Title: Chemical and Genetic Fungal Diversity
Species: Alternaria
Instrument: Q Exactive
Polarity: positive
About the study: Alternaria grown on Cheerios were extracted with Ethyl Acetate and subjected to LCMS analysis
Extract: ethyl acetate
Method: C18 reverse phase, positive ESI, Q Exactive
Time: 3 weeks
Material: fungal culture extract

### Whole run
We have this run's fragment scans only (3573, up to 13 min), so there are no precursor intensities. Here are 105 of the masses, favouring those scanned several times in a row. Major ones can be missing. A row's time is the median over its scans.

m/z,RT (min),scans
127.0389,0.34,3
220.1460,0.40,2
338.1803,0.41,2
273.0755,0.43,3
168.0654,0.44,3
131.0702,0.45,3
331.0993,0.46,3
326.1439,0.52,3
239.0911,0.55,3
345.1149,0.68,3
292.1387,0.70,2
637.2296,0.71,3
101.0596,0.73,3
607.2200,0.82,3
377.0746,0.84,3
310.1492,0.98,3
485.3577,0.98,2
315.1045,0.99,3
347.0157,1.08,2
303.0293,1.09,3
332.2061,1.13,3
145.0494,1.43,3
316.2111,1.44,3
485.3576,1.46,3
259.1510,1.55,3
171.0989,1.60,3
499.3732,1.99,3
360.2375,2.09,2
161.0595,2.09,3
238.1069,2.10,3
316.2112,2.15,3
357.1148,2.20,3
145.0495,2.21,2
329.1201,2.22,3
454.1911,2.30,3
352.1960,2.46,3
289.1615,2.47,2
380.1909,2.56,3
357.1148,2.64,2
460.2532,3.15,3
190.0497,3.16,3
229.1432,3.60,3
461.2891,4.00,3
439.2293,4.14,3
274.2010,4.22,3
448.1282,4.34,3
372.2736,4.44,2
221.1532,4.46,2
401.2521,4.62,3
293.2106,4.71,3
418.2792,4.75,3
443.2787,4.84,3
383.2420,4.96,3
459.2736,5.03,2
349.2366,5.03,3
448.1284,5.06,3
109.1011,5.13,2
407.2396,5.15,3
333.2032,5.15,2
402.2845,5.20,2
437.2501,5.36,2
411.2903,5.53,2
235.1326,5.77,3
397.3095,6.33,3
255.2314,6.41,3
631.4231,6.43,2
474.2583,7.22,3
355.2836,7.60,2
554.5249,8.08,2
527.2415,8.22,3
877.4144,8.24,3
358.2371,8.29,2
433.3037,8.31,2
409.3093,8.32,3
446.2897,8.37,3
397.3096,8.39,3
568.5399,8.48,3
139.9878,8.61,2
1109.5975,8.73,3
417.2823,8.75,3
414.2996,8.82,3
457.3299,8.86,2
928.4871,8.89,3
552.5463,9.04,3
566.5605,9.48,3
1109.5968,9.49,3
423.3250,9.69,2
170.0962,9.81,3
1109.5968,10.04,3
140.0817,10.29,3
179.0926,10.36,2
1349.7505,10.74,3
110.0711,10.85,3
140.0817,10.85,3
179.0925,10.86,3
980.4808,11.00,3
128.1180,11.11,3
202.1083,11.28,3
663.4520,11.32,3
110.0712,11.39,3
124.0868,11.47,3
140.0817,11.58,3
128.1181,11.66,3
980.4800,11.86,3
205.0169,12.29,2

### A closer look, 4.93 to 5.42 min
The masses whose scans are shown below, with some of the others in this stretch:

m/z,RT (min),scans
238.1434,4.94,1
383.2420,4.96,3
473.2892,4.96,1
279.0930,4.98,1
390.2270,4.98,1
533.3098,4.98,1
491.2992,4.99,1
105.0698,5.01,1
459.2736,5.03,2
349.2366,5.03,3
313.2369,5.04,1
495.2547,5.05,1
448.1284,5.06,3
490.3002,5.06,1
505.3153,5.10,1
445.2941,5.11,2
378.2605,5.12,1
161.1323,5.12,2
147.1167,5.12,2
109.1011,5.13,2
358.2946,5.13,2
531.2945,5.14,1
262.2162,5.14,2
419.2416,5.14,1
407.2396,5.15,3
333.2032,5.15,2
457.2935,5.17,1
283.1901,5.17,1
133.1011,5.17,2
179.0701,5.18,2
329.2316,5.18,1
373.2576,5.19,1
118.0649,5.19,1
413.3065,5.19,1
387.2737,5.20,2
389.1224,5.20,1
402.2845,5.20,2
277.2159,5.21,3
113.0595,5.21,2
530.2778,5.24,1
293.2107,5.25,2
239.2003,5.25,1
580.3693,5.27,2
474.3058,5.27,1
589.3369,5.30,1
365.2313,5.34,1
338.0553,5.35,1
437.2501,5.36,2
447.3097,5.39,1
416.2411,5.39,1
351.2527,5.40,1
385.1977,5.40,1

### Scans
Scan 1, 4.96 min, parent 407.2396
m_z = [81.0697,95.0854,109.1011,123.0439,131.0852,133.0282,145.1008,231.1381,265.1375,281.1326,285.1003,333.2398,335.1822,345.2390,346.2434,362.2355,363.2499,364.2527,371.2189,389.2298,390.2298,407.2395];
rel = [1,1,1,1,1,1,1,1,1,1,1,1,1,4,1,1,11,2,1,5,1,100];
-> Likely formula C21H36O6 ([M+Na]+, ion C21H36NaO6+).
Peaks:
  407.2395 precursor
  389.2298 C21H34NaO5+ (loss of H2O)
  363.2499 C20H36NaO4+ (loss of CO2)
  345.2390 C20H34NaO3+ (loss of CH2O3)
  335.1822 C17H28NaO5+ (loss of C4H8O)
  333.2398 C19H34NaO3+ (loss of C2H2O3)
  145.1008 C11H13+
  133.0282 C8H5O2+
  131.0852 C10H11+
  123.0439 C7H7O2+
  109.1011 C8H13+
  95.0854 C7H11+
  81.0697 C6H9+

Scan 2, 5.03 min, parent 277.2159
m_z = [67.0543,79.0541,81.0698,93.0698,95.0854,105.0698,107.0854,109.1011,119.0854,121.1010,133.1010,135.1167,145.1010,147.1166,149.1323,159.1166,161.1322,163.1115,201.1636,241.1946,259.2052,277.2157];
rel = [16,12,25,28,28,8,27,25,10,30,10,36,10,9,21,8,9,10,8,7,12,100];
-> The ion is C18H29O2+.
Peaks:
  277.2157 precursor
  259.2052 C18H27O+ (loss of H2O)
  241.1946 C18H25+ (loss of 2 H2O)
  201.1636 C15H21+ (loss of C3H8O2)
  163.1115 C11H15O+
  161.1322 C12H17+
  159.1166 C12H15+
  149.1323 C11H17+
  147.1166 C11H15+
  145.1010 C11H13+
  135.1167 C10H15+
  133.1010 C10H13+
  119.0854 C9H11+
  109.1011 C8H13+
  107.0854 C8H11+
  105.0698 C8H9+
  95.0854 C7H11+
  93.0698 C7H9+
  81.0698 C6H9+
  79.0541 C6H7+
  67.0543 C5H7+

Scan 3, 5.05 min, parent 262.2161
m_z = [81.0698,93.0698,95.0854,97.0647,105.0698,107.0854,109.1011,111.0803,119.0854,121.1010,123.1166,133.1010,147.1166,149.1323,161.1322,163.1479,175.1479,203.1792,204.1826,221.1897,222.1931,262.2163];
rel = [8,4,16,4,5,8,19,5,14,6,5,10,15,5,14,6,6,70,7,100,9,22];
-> The ion is C17H28NO+.
Peaks:
  262.2163 precursor
  221.1897 C15H25O+ (loss of C2H3N)
  203.1792 C15H23+ (loss of C2H5NO)
  175.1479 C13H19+ (loss of C4H9NO)
  163.1479 C12H19+ (loss of C5H9NO)
  161.1322 C12H17+
  149.1323 C11H17+
  147.1166 C11H15+
  133.1010 C10H13+
  123.1166 C9H15+
  119.0854 C9H11+
  111.0803 C7H11O+
  109.1011 C8H13+
  107.0854 C8H11+
  105.0698 C8H9+
  95.0854 C7H11+
  93.0698 C7H9+
  81.0698 C6H9+

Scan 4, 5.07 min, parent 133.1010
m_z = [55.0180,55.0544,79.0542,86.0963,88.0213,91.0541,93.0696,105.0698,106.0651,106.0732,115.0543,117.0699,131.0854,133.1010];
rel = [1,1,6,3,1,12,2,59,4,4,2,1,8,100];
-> The ion is C10H13+. Class: Benzene and substituted derivatives.
Peaks:
  133.1010 precursor
  105.0698 C8H9+ (loss of C2H4)
  91.0541 C7H7+ (loss of C3H6)
  79.0542 C6H7+ (loss of C4H6)

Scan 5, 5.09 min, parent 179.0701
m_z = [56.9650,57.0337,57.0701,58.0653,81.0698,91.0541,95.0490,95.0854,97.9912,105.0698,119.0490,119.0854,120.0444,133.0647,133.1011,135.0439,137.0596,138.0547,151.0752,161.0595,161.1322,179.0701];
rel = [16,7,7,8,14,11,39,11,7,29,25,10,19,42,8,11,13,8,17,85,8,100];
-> Likely formula C10H10O3 ([M+H]+, ion C10H11O3+).
Peaks:
  179.0701 precursor
  161.0595 C10H9O2+ (loss of H2O)
  151.0752 C9H11O2+ (loss of CO)
  137.0596 C8H9O2+ (loss of C2H2O)
  135.0439 C8H7O2+ (loss of C2H4O)
  133.0647 C9H9O+ (loss of CH2O2)
  119.0490 C8H7O+ (loss of C2H4O2)
  105.0698 C8H9+ (loss of C2H2O3)
  95.0854 C7H11+ (loss of C3O3)
  95.0490 C6H7O+ (loss of C4H4O2)
  91.0541 C7H7+ (loss of C3H4O3)
  81.0698 C6H9+ (loss of C4H2O3)
  57.0337 C3H5O+

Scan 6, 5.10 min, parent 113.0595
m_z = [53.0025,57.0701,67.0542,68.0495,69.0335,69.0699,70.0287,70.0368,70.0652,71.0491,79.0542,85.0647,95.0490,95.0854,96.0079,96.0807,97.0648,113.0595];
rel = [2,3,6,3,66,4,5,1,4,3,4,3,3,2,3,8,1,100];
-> The ion is C6H9O2+.
Ranked candidates for C6H10O3 [M+H-H2O]+:
  (Hydroxyethyl)methacrylate, C=C(C)C(=O)OCCO: 0.39
  something else: 0.61
Peaks:
  113.0595 precursor
  95.0490 C6H7O+ (loss of H2O)
  85.0647 C5H9O+ (loss of CO)
  69.0699 C5H9+ (loss of CO2)
  69.0335 C4H5O+ (loss of C2H4O)
  67.0542 C5H7+ (loss of CH2O2)
  57.0701 C4H9+ (loss of C2O2)

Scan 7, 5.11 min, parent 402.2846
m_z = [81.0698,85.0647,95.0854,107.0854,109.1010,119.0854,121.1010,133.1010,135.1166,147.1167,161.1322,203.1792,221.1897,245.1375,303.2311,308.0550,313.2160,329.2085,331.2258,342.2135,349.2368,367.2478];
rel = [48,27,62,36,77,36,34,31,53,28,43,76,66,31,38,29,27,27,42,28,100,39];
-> Comes out with scan 1, and the two masses fit one molecule, C21H36O6, as [M+Na]+ there and [M+NH4]+ here. The ion is then C21H40NO6+.
Peaks:
  367.2478 C21H35O5+ (loss of H2O + NH3)
  349.2368 C21H33O4+ (loss of 2 H2O + NH3)
  331.2258 C21H31O3+
  313.2160 C21H29O2+
  303.2311 C20H31O2+
  245.1375 C12H21O5+
  221.1897 C15H25O+
  203.1792 C15H23+
  161.1322 C12H17+
  147.1167 C11H15+
  135.1166 C10H15+
  133.1010 C10H13+
  119.0854 C9H11+
  109.1010 C8H13+
  107.0854 C8H11+
  95.0854 C7H11+
  85.0647 C5H9O+
  81.0698 C6H9+

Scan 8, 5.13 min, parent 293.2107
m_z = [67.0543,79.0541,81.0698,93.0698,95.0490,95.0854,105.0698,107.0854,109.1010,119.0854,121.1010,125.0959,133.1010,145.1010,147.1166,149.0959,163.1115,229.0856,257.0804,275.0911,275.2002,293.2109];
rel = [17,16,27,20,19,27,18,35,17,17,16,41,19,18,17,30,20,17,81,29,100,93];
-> The ion is C18H29O3+.
Peaks:
  293.2109 precursor
  275.2002 C18H27O2+ (loss of H2O)
  163.1115 C11H15O+
  149.0959 C10H13O+
  147.1166 C11H15+
  145.1010 C11H13+
  133.1010 C10H13+
  125.0959 C8H13O+
  119.0854 C9H11+
  109.1010 C8H13+
  107.0854 C8H11+
  105.0698 C8H9+
  95.0854 C7H11+
  95.0490 C6H7O+
  93.0698 C7H9+
  81.0698 C6H9+
  79.0541 C6H7+
  67.0543 C5H7+

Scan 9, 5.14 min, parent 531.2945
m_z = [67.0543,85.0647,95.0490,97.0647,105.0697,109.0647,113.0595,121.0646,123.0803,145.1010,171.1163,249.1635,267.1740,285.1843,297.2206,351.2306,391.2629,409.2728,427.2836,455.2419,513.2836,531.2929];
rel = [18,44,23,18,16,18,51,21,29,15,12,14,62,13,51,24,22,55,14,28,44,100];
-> The ion is C30H43O8+.
Peaks:
  531.2929 precursor
  513.2836 C30H41O7+ (loss of H2O)
  455.2419 C27H35O6+ (loss of C3H8O2)
  427.2836 C27H39O4+
  409.2728 C27H37O3+
  391.2629 C27H35O2+
  351.2306 C24H31O2+
  297.2206 C21H29O+
  285.1843 C19H25O2+
  267.1740 C19H23O+
  249.1635 C19H21+
  171.1163 C13H15+
  145.1010 C11H13+
  123.0803 C8H11O+
  121.0646 C8H9O+
  113.0595 C6H9O2+
  109.0647 C7H9O+
  105.0697 C8H9+
  97.0647 C6H9O+
  95.0490 C6H7O+
  85.0647 C5H9O+
  67.0543 C5H7+

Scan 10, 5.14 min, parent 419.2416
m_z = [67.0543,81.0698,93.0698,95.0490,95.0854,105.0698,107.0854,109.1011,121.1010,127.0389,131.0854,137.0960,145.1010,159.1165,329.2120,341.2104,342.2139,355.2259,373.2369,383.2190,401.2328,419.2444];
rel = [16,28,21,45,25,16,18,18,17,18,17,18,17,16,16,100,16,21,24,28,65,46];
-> The ion is C24H35O6+.
Peaks:
  419.2444 precursor
  401.2328 C24H33O5+ (loss of H2O)
  373.2369 C23H33O4+ (loss of CH2O2)
  355.2259 C23H31O3+ (loss of CH2O2 + H2O)
  341.2104 C22H29O3+ (loss of C2H6O3)
  159.1165 C12H15+
  145.1010 C11H13+
  137.0960 C9H13O+
  131.0854 C10H11+
  127.0389 C6H7O3+
  109.1011 C8H13+
  107.0854 C8H11+
  105.0698 C8H9+
  95.0854 C7H11+
  95.0490 C6H7O+
  93.0698 C7H9+
  81.0698 C6H9+
  67.0543 C5H7+

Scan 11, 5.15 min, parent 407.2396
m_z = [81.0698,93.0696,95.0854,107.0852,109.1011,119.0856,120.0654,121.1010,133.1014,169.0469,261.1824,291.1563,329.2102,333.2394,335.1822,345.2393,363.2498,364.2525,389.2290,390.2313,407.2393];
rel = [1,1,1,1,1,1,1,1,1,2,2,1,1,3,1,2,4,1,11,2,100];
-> Likely formula C21H36O6 ([M+Na]+, ion C21H36NaO6+).
Peaks:
  407.2393 precursor
  389.2290 C21H34NaO5+ (loss of H2O)
  363.2498 C20H36NaO4+ (loss of CO2)
  345.2393 C20H34NaO3+ (loss of CH2O3)
  335.1822 C17H28NaO5+ (loss of C4H8O)
  333.2394 C19H34NaO3+ (loss of C2H2O3)
  329.2102 C21H29O3+
  291.1563 C15H24NaO4+
  261.1824 C15H26NaO2+
  169.0469 C6H10NaO4+
  133.1014 C10H13+
  119.0856 C9H11+
  109.1011 C8H13+
  107.0852 C8H11+
  95.0854 C7H11+
  93.0696 C7H9+
  81.0698 C6H9+

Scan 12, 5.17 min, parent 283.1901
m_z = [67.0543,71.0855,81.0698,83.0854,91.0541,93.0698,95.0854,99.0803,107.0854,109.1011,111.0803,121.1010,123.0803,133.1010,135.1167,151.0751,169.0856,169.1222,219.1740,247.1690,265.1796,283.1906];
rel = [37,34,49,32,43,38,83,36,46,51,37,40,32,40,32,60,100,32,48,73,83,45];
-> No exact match. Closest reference: Nephrosteranic acid, CCCCCCCCCCCC1OC(=O)C(C)C1C(=O)O ([M+H]+ 299.2217), shifted by -16.0313 (-CH4). Formula C16H26O4, [M+H]+. Treat the relationship as a lead only.
Peaks:
  283.1906 precursor
  265.1796 C16H25O3+ (loss of H2O)
  247.1690 C16H23O2+ (loss of 2 H2O)
  219.1740 C15H23O+ (loss of CH2O2 + H2O)
  169.0856 C9H13O3+
  151.0751 C9H11O2+
  135.1167 C10H15+
  133.1010 C10H13+
  123.0803 C8H11O+
  111.0803 C7H11O+
  109.1011 C8H13+
  107.0854 C8H11+
  95.0854 C7H11+
  93.0698 C7H9+
  91.0541 C7H7+
  83.0854 C6H11+
  81.0698 C6H9+
  71.0855 C5H11+
  67.0543 C5H7+

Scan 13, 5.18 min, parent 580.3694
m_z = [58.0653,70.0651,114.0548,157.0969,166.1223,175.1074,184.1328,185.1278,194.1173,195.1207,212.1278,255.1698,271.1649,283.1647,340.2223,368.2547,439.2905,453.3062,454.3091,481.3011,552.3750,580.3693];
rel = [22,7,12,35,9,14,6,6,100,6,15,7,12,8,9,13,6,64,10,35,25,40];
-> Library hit: 3-L-Valinedestruxin B; C29H49N5O7; [M+H]+; C1CCN2C(=O)C(CC(C)C)OC(=O)CCNC(=O)C(C)N(C)C(=O)C(C(C)C)NC(=O)C(C(C)CC)NC(=O)C12. A positional isomer or stereoisomer could give the same spectrum. Compound class: Organic acids and derivatives / Peptidomimetics.
Peaks:
  580.3693 precursor
  552.3750 C28H50N5O6+ (loss of CO)
  481.3011 C24H41N4O6+ (loss of C5H9NO)
  453.3062 C23H41N4O5+
  368.2547 C19H34N3O4+
  340.2223 C17H30N3O4+
  283.1647 C14H23N2O4+
  271.1649 C13H23N2O4+
  255.1698 C13H23N2O3+
  212.1278 C11H18NO3+
  194.1173 C11H16NO2+
  185.1278 C9H17N2O2+
  175.1074 C7H15N2O3+
  157.0969 C7H13N2O2+
  114.0548 C5H8NO2+
  70.0651 C4H8N+
  58.0653 C3H8N+

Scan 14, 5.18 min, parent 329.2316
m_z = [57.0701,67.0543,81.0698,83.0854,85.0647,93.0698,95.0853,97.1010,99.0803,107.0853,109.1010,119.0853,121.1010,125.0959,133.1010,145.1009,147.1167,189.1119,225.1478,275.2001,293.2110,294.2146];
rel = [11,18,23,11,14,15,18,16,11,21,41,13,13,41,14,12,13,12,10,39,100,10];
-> The ion is C18H33O5+.
Peaks:
  293.2110 C18H29O3+ (loss of 2 H2O)
  275.2001 C18H27O2+ (loss of 3 H2O)
  225.1478 C13H21O3+
  189.1119 C9H17O4+
  147.1167 C11H15+
  145.1009 C11H13+
  133.1010 C10H13+
  125.0959 C8H13O+
  119.0853 C9H11+
  109.1010 C8H13+
  107.0853 C8H11+
  99.0803 C6H11O+
  97.1010 C7H13+
  95.0853 C7H11+
  93.0698 C7H9+
  85.0647 C5H9O+
  83.0854 C6H11+
  81.0698 C6H9+
  67.0543 C5H7+
  57.0701 C4H9+

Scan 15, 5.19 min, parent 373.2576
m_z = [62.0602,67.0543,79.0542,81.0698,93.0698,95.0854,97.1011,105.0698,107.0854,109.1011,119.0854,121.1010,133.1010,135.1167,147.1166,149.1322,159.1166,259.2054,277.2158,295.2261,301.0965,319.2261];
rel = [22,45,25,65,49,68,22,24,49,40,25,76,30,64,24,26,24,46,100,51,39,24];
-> Likely formula C20H36O6 ([M+H]+, ion C20H37O6+).
Peaks:
  319.2261 C20H31O3+ (loss of 3 H2O)
  295.2261 C18H31O3+ (loss of C2H6O3)
  277.2158 C18H29O2+
  259.2054 C18H27O+
  159.1166 C12H15+
  149.1322 C11H17+
  147.1166 C11H15+
  135.1167 C10H15+
  133.1010 C10H13+
  119.0854 C9H11+
  109.1011 C8H13+
  107.0854 C8H11+
  105.0698 C8H9+
  97.1011 C7H13+
  95.0854 C7H11+
  93.0698 C7H9+
  81.0698 C6H9+
  79.0542 C6H7+
  67.0543 C5H7+

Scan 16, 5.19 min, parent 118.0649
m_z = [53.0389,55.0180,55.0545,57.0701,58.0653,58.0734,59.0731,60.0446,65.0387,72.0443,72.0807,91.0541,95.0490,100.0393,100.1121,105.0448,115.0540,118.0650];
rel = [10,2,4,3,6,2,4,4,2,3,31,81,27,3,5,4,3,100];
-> The ion is C8H8N+.
Peaks:
  118.0650 precursor
  91.0541 C7H7+ (loss of HCN)
  53.0389 C4H5+ (loss of C4H3N)

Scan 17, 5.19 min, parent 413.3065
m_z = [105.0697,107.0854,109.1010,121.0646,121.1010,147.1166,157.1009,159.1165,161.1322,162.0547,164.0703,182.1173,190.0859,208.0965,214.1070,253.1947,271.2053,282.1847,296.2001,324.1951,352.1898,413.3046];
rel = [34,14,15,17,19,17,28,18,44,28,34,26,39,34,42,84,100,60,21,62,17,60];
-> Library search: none. No formula scored well. By mass alone: 161.1322 C12H17+, 159.1165 C12H15+, 157.1009 C12H13+, 147.1166 C11H15+, 121.0646 C8H9O+, 109.1010 C8H13+, 107.0854 C8H11+, 105.0697 C8H9+.

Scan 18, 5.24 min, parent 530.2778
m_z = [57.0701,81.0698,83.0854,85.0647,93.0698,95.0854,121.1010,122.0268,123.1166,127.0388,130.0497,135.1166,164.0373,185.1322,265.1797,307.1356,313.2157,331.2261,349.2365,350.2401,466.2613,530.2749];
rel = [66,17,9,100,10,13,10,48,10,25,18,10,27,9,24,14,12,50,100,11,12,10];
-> Ion formula probably C26H44NO8S+.
Peaks:
  530.2749 precursor
  466.2613 C25H40NO5S+ (loss of CH2O2 + H2O)
  349.2365 C21H33O4+
  331.2261 C21H31O3+
  313.2157 C21H29O2+
  307.1356 C17H23O3S+
  265.1797 C16H25O3+
  185.1322 C14H17+
  164.0373 C5H10NO3S+
  135.1166 C10H15+
  130.0497 C5H8NO3+
  127.0388 C6H7O3+
  123.1166 C9H15+
  122.0268 C3H8NO2S+
  95.0854 C7H11+
  93.0698 C7H9+
  85.0647 C5H9O+
  83.0854 C6H11+
  81.0698 C6H9+
  57.0701 C4H9+

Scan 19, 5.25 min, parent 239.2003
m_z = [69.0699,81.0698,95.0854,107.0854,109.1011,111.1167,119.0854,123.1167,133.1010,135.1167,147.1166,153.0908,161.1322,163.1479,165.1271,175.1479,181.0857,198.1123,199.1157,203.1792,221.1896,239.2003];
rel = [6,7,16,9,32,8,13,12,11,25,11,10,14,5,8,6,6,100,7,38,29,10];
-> Likely formula C15H26O2 ([M+H]+, ion C15H27O2+).
Peaks:
  239.2003 precursor
  221.1896 C15H25O+ (loss of H2O)
  203.1792 C15H23+ (loss of 2 H2O)
  175.1479 C13H19+
  165.1271 C11H17O+ (loss of C4H10O)
  163.1479 C12H19+ (loss of C3H8O2)
  161.1322 C12H17+
  153.0908 C9H13O2+ (loss of C6H14)
  135.1167 C10H15+
  123.1167 C9H15+
  119.0854 C9H11+
  111.1167 C8H15+
  109.1011 C8H13+
  107.0854 C8H11+
  95.0854 C7H11+
  81.0698 C6H9+
  69.0699 C5H9+

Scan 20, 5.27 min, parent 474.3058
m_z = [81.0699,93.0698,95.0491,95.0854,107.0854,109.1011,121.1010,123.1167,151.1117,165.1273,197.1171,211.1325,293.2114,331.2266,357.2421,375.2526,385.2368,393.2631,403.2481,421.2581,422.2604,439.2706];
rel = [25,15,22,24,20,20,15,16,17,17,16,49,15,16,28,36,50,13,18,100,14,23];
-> Ion formula probably C24H44NO8+.
Peaks:
  421.2581 C24H37O6+ (loss of 2 H2O + NH3)
  403.2481 C24H35O5+
  393.2631 C23H37O5+
  385.2368 C24H33O4+
  375.2526 C23H35O4+
  357.2421 C23H33O3+
  331.2266 C21H31O3+
  293.2114 C18H29O3+
  211.1325 C12H19O3+
  197.1171 C11H17O3+
  165.1273 C11H17O+
  151.1117 C10H15O+
  123.1167 C9H15+
  109.1011 C8H13+
  107.0854 C8H11+
  95.0854 C7H11+
  95.0491 C6H7O+
  93.0698 C7H9+
  81.0699 C6H9+

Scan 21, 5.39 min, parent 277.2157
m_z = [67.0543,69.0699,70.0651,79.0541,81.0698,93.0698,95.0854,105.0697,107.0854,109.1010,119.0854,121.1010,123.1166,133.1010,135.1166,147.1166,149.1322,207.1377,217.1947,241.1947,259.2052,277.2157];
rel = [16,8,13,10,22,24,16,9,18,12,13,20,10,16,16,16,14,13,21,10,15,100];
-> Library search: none. No formula scored well. Mass differences fit H2O to 259.2052, 2 H2O to 241.1947, C2H4O2 to 217.1947. By mass alone: 149.1322 C11H17+, 147.1166 C11H15+, 135.1166 C10H15+, 133.1010 C10H13+, 123.1166 C9H15+, 119.0854 C9H11+, 109.1010 C8H13+, 107.0854 C8H11+, 105.0697 C8H9+, 95.0854 C7H11+, 93.0698 C7H9+, 81.0698 C6H9+, 79.0541 C6H7+, 70.0651 C4H8N+, 69.0699 C5H9+, 67.0543 C5H7+.

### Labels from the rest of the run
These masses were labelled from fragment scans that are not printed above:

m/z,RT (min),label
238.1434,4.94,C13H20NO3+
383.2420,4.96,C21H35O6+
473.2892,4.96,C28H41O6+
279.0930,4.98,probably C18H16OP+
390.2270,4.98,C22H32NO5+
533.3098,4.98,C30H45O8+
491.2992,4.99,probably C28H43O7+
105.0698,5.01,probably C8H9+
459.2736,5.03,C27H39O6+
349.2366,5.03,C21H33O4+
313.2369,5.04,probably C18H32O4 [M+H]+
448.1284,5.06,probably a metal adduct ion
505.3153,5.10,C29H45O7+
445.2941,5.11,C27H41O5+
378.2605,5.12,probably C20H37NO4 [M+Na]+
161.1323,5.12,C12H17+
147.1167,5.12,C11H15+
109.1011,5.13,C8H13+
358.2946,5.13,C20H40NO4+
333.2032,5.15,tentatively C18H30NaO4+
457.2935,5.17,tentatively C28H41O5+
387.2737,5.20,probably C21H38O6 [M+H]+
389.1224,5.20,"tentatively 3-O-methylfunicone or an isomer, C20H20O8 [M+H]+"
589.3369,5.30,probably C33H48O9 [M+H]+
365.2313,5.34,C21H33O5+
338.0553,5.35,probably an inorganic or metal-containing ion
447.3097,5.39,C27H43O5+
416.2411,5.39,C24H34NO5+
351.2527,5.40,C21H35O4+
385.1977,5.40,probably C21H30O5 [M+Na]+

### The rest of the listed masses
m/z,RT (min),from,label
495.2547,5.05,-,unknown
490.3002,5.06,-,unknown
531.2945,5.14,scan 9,C30H43O8+
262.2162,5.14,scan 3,C17H28NO+
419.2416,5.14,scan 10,C24H35O6+
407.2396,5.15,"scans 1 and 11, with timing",probably [M+Na]+ of the molecule that gives 402.2845 (C21H36O6)
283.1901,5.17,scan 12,probably C16H26O4 [M+H]+
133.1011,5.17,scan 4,C10H13+
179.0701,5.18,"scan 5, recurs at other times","probably C10H10O3 [M+H]+ (perhaps background, or a peak's tail)"
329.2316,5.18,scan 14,C18H33O5+
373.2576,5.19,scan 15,probably C20H36O6 [M+H]+
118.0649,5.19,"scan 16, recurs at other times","C8H8N+ (perhaps background, or a peak's tail)"
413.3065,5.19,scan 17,unknown
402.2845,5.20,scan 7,probably C21H36O6 [M+NH4]+
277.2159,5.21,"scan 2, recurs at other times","C18H29O2+ (perhaps background, or a peak's tail)"
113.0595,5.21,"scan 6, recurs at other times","C6H9O2+ (perhaps background, or a peak's tail)"
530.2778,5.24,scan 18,tentatively C26H44NO8S+
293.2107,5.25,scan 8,C18H29O3+
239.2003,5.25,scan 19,probably C15H26O2 [M+H]+
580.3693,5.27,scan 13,"putatively 3-L-Valinedestruxin B or an isomer, C29H49N5O7 [M+H]+"
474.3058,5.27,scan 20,tentatively C24H44NO8+
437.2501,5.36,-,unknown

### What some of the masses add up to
- At 5.20 min, 2 masses probably come from one molecule, C21H36O6: 402.2845 [M+NH4]+ and 407.2396 [M+Na]+.